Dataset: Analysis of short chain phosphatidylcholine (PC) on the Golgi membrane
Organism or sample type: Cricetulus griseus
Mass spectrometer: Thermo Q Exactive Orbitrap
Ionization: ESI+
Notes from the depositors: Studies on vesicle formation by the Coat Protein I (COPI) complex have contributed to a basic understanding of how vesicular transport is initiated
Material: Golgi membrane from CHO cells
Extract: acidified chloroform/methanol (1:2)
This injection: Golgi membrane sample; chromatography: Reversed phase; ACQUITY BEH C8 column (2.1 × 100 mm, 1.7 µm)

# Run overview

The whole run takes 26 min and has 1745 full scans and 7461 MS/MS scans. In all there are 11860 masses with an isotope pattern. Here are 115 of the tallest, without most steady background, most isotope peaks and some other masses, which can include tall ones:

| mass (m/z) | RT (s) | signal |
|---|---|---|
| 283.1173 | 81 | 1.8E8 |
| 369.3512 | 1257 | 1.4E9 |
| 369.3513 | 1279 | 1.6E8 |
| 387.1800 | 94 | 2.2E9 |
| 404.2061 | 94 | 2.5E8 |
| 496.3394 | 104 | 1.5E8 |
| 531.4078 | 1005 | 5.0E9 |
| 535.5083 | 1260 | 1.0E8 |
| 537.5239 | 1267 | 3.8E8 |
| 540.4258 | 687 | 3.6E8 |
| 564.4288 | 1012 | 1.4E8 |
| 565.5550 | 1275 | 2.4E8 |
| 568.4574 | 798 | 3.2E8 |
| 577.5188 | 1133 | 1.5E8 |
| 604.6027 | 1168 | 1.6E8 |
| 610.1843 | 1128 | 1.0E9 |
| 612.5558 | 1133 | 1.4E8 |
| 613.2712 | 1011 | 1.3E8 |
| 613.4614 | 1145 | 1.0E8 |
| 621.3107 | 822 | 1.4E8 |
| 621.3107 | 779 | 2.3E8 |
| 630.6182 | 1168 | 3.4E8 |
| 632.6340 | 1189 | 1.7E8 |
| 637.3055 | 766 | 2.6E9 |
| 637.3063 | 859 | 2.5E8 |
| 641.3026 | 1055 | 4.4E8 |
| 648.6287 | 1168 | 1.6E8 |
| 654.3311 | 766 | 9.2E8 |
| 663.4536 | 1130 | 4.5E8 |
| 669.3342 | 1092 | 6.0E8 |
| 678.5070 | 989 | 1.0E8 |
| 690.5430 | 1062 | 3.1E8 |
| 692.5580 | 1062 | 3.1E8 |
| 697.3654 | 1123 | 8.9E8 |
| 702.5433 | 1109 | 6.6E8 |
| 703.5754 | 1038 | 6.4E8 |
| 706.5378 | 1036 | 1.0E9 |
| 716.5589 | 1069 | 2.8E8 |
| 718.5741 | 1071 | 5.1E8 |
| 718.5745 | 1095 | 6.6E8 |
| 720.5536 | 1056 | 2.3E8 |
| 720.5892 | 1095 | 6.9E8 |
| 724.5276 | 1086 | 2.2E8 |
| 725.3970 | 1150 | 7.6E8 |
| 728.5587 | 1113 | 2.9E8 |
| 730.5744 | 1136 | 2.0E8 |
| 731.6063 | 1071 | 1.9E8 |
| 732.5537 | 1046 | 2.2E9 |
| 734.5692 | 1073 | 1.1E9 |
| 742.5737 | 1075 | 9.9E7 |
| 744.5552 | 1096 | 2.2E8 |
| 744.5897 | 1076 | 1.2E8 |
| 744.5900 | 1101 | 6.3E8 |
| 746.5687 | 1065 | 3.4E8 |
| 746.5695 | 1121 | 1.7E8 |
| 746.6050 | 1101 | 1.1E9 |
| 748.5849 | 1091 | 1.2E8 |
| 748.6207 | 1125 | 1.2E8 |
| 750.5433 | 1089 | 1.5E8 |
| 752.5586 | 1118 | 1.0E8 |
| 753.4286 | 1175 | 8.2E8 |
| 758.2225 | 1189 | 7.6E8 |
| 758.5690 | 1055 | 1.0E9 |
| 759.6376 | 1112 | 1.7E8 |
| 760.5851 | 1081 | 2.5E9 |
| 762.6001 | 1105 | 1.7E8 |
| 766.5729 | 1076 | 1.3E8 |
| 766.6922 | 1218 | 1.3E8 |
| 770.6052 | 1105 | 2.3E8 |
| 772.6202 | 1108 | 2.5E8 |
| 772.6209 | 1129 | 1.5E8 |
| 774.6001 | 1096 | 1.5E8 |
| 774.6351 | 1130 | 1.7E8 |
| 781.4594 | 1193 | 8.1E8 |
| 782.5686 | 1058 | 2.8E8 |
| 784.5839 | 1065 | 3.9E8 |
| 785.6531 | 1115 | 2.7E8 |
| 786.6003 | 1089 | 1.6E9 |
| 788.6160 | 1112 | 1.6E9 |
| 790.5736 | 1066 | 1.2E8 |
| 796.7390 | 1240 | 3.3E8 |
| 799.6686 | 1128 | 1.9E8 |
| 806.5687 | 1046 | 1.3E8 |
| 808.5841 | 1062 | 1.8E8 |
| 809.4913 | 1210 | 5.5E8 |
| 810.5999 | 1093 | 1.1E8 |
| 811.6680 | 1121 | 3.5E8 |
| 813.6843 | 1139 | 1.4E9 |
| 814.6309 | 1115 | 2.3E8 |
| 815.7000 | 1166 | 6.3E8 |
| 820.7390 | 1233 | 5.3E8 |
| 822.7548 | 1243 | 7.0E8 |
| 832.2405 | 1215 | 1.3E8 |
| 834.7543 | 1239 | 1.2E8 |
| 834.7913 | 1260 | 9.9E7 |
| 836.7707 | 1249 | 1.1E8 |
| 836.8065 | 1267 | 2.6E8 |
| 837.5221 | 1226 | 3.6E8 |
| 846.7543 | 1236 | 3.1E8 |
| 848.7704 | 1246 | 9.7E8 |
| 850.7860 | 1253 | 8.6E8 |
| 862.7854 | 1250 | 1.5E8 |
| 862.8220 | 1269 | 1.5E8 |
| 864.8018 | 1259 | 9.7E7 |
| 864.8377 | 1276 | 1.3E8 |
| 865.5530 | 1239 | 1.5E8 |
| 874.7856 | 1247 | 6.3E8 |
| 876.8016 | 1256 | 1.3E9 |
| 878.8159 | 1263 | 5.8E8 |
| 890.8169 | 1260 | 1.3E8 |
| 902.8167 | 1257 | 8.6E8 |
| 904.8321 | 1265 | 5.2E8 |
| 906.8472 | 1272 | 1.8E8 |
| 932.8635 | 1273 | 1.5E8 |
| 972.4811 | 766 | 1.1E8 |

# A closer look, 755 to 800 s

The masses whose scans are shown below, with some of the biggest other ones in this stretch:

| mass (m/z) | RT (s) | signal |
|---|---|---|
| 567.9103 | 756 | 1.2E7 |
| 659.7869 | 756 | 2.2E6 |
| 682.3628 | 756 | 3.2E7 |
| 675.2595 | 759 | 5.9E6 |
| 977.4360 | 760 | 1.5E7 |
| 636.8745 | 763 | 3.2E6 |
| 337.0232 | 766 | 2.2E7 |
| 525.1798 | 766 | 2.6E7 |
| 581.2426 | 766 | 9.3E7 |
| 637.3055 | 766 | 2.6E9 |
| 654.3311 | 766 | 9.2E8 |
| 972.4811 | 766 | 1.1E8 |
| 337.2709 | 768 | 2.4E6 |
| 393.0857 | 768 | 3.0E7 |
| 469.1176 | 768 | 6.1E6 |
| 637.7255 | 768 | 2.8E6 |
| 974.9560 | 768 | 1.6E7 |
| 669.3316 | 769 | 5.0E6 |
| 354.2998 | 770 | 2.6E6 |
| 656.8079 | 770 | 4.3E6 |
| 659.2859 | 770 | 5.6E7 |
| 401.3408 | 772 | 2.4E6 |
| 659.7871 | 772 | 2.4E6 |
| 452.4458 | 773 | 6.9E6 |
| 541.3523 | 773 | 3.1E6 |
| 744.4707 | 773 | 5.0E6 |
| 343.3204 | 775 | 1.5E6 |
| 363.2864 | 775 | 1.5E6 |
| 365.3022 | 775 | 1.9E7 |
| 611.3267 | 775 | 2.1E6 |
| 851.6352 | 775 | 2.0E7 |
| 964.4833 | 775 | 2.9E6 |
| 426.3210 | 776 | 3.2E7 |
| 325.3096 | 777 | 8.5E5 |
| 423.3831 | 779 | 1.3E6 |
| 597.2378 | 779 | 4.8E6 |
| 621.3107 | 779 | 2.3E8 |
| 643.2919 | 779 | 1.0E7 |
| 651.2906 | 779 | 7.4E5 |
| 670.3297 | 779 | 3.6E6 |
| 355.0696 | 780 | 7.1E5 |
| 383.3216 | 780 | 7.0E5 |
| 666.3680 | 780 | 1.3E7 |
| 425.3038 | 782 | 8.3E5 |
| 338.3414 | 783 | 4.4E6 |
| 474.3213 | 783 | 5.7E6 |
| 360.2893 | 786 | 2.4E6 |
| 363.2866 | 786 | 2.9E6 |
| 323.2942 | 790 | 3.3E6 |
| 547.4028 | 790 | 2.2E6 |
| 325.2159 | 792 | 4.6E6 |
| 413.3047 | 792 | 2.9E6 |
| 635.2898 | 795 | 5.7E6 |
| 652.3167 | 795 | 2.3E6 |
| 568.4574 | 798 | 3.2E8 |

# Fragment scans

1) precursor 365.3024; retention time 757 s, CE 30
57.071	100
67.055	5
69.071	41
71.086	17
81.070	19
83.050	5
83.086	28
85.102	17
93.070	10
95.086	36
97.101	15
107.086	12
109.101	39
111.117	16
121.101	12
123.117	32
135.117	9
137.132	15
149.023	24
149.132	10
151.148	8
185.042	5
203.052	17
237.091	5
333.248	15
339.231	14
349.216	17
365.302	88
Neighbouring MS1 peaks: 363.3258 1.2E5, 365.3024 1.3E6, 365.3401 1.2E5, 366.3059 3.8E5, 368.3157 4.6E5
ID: Small ions: 109.101 C8H13+, 95.086 C7H11+, 83.086 C6H11+, 81.070 C6H9+, 69.071 C5H9+.

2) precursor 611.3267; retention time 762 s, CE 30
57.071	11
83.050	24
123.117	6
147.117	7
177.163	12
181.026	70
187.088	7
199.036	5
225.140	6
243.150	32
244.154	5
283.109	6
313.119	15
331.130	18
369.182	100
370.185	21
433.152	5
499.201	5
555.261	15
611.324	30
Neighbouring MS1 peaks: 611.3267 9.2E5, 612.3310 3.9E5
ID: Small ions: 147.117 C11H15+, 83.050 C5H7O+.

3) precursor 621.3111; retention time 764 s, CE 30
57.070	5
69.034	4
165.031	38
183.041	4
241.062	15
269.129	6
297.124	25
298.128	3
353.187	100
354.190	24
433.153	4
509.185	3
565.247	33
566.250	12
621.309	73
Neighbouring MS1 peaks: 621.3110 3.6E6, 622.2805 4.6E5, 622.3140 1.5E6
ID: Best ion formula, uncertain: C33H51O7P2+.

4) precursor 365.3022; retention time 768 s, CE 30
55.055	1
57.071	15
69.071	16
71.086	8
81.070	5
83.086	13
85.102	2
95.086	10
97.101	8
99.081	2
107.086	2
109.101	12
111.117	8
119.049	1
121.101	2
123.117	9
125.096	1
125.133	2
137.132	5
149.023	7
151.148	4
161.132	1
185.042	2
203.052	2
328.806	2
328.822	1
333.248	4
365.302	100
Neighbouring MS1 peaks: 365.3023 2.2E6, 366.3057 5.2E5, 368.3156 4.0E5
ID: Tentatively the lipid MG O-18:1 (C21H42O3, [M+Na]+). This ion alone may not settle the call.

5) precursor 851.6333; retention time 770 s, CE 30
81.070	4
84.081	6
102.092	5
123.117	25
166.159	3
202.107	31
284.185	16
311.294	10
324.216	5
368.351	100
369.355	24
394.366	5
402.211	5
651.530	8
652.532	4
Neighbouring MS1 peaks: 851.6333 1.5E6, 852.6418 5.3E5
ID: Small ions: 102.092 C5H12NO+, 84.081 C5H10N+.

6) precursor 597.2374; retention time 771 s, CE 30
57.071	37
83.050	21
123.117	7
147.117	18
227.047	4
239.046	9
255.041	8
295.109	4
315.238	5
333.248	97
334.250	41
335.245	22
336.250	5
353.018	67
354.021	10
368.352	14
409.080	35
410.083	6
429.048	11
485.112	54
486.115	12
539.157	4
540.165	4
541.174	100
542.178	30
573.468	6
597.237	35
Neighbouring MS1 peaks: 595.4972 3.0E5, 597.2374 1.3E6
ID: Small ions: 147.117 C11H15+, 83.050 C5H7O+.

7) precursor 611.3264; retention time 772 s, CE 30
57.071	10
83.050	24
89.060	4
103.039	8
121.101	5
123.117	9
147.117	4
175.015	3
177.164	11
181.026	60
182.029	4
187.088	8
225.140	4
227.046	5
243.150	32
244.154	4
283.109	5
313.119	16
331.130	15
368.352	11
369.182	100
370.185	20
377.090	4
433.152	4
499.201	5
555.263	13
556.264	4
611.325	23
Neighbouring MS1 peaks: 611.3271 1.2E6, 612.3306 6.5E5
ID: Small ions: 121.101 C9H13+, 103.039 C4H7O3+, 83.050 C5H7O+.

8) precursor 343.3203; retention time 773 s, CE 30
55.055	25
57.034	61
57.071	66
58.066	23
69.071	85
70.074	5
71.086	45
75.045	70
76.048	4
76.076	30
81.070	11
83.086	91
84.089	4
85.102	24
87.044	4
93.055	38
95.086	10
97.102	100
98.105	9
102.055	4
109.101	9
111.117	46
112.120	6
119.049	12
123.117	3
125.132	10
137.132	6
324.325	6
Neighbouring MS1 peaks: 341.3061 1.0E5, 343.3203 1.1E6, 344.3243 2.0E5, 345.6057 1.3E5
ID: Elutes with scan 4, and the two masses fit one molecule, C21H42O3, as [M+Na]+ there and [M+H]+ here. Likely the lipid MG O-18:1 (C21H42O3, [M+H]+).

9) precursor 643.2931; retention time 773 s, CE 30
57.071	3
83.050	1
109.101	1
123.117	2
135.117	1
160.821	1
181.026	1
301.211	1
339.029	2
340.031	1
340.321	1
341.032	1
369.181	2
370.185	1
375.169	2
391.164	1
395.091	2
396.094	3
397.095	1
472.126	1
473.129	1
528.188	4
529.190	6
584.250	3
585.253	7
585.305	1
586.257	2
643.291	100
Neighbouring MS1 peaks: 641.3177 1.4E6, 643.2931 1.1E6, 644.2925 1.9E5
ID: Small ions: 135.117 C10H15+, 109.101 C8H13+, 83.050 C5H7O+.

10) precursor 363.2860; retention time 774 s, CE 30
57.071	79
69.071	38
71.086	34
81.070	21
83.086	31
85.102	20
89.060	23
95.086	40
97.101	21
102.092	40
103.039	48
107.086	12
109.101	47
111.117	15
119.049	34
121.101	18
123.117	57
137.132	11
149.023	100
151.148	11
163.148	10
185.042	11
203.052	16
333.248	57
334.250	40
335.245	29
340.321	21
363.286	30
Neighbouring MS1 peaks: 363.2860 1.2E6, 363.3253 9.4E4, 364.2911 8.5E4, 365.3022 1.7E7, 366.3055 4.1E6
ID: Small ions: 109.101 C8H13+, 103.039 C4H7O3+, 102.092 C5H12NO+, 95.086 C7H11+, 69.071 C5H9+.

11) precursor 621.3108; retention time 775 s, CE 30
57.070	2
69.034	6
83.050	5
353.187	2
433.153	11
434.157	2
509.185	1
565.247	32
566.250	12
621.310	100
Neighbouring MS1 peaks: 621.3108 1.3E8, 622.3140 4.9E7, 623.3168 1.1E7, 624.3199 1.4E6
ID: Small ions: 83.050 C5H7O+, 69.034 C4H5O+, 57.070 C4H9+.

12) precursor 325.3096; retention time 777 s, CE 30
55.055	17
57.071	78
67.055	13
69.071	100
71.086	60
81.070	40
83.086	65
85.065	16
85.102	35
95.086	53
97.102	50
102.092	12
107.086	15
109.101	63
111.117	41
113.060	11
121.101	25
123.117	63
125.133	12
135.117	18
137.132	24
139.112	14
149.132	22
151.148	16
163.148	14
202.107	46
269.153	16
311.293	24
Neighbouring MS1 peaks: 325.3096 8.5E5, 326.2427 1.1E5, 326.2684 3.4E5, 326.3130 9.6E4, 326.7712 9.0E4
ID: Likely the lipid FA 21:1 (C21H40O2, [M+H]+).

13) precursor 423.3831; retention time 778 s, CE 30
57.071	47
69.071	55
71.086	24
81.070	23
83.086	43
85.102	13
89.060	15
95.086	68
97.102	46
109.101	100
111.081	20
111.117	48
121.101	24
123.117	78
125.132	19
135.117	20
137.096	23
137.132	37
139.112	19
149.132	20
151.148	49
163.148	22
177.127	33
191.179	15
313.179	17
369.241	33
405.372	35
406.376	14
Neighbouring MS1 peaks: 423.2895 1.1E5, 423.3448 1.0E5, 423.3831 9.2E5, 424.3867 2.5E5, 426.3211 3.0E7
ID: Ion C27H51O3+, likely [M+H]+ of C27H50O3; structure open.

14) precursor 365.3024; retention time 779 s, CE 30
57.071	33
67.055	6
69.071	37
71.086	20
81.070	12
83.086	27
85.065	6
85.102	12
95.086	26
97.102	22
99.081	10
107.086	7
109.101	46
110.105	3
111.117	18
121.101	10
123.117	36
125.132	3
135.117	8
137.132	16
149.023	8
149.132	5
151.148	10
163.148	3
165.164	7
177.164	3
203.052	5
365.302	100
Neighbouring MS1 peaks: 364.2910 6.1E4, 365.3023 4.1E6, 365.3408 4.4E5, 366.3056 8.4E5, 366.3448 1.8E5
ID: Comes out with scan 8, and together they fit one molecule, C21H42O3, as [M+H]+ there and [M+Na]+ here. Without that clue: Small ions: 109.101 C8H13+, 97.102 C7H13+, 95.086 C7H11+, 83.086 C6H11+, 69.071 C5H9+. Tentative formulas, best first: C21H42NaO3+, score 0.31.

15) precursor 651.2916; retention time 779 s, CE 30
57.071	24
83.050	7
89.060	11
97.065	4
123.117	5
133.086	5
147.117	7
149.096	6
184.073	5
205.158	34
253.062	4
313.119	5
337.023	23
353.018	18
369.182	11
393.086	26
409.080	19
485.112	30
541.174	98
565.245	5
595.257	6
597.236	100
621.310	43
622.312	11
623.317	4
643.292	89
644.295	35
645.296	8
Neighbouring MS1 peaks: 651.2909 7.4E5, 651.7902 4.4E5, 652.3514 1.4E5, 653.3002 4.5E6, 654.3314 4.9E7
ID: Small ions: 147.117 C11H15+, 89.060 C4H9O2+, 83.050 C5H7O+.

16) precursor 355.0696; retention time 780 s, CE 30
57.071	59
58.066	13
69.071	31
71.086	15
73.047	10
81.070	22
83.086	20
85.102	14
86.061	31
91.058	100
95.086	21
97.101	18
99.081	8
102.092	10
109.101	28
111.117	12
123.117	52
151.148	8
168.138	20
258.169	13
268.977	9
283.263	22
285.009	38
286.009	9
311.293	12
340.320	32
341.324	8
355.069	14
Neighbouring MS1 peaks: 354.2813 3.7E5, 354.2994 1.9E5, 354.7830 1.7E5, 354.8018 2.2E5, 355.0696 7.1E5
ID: Small ions: 109.101 C8H13+, 95.086 C7H11+, 86.061 C4H8NO+, 81.070 C6H9+, 69.071 C5H9+. The spectrum may be mixed.

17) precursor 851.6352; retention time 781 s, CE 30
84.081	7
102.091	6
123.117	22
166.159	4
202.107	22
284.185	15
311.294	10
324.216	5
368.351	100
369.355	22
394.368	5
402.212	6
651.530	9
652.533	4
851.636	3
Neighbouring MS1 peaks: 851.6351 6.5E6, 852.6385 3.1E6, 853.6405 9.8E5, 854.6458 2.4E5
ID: Small ions: 102.091 C5H12NO+, 84.081 C5H10N+.

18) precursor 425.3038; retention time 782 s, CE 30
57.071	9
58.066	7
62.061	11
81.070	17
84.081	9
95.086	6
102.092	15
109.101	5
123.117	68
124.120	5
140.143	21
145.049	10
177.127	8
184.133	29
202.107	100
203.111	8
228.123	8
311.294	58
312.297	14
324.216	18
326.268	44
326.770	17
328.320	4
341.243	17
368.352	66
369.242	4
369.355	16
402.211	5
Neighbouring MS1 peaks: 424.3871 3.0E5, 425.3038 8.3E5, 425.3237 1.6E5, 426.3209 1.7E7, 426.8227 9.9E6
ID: Best ion formula, uncertain: C28H41O3+. A better scan would help confirm this. Much of the strong signal is not assigned to this ion.

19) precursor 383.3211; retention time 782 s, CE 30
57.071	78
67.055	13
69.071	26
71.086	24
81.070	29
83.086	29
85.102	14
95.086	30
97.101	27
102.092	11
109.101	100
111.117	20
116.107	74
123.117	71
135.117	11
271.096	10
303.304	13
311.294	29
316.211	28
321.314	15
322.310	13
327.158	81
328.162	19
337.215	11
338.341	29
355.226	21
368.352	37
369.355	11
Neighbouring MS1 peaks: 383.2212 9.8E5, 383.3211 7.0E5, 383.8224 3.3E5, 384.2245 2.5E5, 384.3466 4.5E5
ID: Small ions: 116.107 C6H14NO+, 109.101 C8H13+, 95.086 C7H11+, 83.086 C6H11+, 81.070 C6H9+. The spectrum may be mixed.

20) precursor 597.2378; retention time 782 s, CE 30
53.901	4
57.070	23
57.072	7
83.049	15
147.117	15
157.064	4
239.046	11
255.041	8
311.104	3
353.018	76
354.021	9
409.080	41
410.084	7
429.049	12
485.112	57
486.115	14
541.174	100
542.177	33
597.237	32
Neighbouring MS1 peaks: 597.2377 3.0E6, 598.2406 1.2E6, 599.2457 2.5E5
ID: Small ions: 147.117 C11H15+, 83.049 C5H7O+, 57.070 C4H9+.

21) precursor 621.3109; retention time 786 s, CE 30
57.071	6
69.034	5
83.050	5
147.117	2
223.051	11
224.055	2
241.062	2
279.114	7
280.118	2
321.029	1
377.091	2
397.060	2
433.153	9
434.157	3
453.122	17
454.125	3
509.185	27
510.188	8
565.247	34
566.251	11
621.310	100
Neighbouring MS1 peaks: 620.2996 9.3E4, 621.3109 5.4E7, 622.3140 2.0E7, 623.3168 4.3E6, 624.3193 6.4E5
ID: Ion C33H51O7P2+, likely [M+H]+ of C33H50O7P2; structure open. A better scan would help confirm this.
Chance of each structure for C33H50O7P2 [M+H]+: CC(C)(C)c1ccc(OP2OCC3(CO2)COP(=O)(Oc2ccc(C(C)(C)C)cc2C(C)(C)C)OC3)c(C(C)(C)C)c1 0.40; not listed 0.60

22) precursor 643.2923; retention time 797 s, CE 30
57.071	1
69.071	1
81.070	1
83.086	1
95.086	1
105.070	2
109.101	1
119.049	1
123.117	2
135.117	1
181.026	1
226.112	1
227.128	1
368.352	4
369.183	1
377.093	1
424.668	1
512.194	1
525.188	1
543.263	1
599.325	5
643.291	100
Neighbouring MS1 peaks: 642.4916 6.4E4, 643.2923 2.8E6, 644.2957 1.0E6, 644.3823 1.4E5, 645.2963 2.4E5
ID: Elutes with scan 21, and together they fit one molecule, C33H50O7P2, as [M+H]+ there and [M+Na]+ here. That would make the ion C33H50NaO7P2+.

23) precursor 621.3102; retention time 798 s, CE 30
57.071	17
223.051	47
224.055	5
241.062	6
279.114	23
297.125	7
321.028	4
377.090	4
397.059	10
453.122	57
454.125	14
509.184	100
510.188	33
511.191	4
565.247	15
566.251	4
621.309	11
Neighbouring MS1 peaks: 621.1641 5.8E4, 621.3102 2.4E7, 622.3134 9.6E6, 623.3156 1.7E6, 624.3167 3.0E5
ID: Ion C33H51O7P2+, likely [M+H]+ of C33H50O7P2; structure open.
Chance of each structure for C33H50O7P2 [M+H]+: CC(C)(C)c1ccc(OP2OCC3(CO2)COP(=O)(Oc2ccc(C(C)(C)C)cc2C(C)(C)C)OC3)c(C(C)(C)C)c1 0.45; not listed 0.55

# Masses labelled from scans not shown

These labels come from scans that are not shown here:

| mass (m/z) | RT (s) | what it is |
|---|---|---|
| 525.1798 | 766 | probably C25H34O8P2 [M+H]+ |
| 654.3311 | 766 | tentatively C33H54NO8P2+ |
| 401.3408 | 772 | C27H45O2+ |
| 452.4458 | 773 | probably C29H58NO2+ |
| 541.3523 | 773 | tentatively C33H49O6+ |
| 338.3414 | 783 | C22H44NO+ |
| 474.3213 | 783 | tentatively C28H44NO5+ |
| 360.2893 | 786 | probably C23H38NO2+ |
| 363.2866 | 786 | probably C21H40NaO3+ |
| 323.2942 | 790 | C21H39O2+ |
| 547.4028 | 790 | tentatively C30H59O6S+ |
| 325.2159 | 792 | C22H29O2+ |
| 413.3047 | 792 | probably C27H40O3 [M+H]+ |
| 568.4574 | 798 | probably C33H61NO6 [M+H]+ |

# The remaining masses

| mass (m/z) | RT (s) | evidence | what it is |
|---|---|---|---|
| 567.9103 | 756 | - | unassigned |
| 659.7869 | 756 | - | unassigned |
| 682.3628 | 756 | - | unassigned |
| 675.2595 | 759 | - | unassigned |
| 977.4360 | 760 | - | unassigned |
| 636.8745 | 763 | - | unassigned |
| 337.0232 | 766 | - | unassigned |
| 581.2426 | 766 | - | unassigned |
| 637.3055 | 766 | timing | probably [M+H]+ of the molecule that gives 654.3311 (tentatively C33H50O8P2) |
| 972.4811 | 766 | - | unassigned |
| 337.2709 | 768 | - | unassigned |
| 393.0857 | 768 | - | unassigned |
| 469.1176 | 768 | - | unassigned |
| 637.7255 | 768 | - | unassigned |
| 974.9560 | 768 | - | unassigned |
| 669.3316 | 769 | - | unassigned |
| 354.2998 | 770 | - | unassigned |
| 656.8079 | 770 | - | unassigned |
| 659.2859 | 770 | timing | probably [M+Na]+ of the molecule that gives 654.3311 (tentatively C33H50O8P2) |
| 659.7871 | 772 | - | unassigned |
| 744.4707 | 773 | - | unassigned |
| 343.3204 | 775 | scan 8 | likely MG O-18:1, C21H42O3 [M+H]+ |
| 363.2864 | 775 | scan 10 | unassigned |
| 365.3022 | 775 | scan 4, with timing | probably [M+Na]+ of the molecule that gives 343.3204 (likely MG O-18:1) |
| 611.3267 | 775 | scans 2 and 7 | unassigned |
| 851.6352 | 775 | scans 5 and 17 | unassigned |
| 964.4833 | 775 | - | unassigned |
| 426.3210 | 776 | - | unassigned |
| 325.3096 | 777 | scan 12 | likely FA 21:1, C21H40O2 [M+H]+ |
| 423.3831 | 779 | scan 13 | probably C27H50O3 [M+H]+ |
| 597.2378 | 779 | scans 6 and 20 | unassigned |
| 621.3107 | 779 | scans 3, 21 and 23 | probably C33H50O7P2 [M+H]+ |
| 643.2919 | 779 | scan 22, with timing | probably [M+Na]+ of the molecule that gives 621.3107 (C33H50O7P2) |
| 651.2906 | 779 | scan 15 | unassigned |
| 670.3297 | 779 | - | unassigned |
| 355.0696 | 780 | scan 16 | unassigned |
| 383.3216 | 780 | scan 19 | unassigned |
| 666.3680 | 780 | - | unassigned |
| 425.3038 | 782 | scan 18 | tentatively C28H41O3+ (the spectrum may be mixed) |
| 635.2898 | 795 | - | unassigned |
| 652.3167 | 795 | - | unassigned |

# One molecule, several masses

- At 766 s, 3 masses probably come from one molecule, C33H50O8P2: 654.3311 [M+NH4]+, 637.3055 [M+H]+ and 659.2859 [M+Na]+.
- At 775 s, 2 masses probably come from one molecule, likely MG O-18:1 (C21H42O3): 343.3204 [M+H]+ and 365.3022 [M+Na]+.
- At 779 s, 2 masses probably come from one molecule, C33H50O7P2: 621.3107 [M+H]+ and 643.2919 [M+Na]+.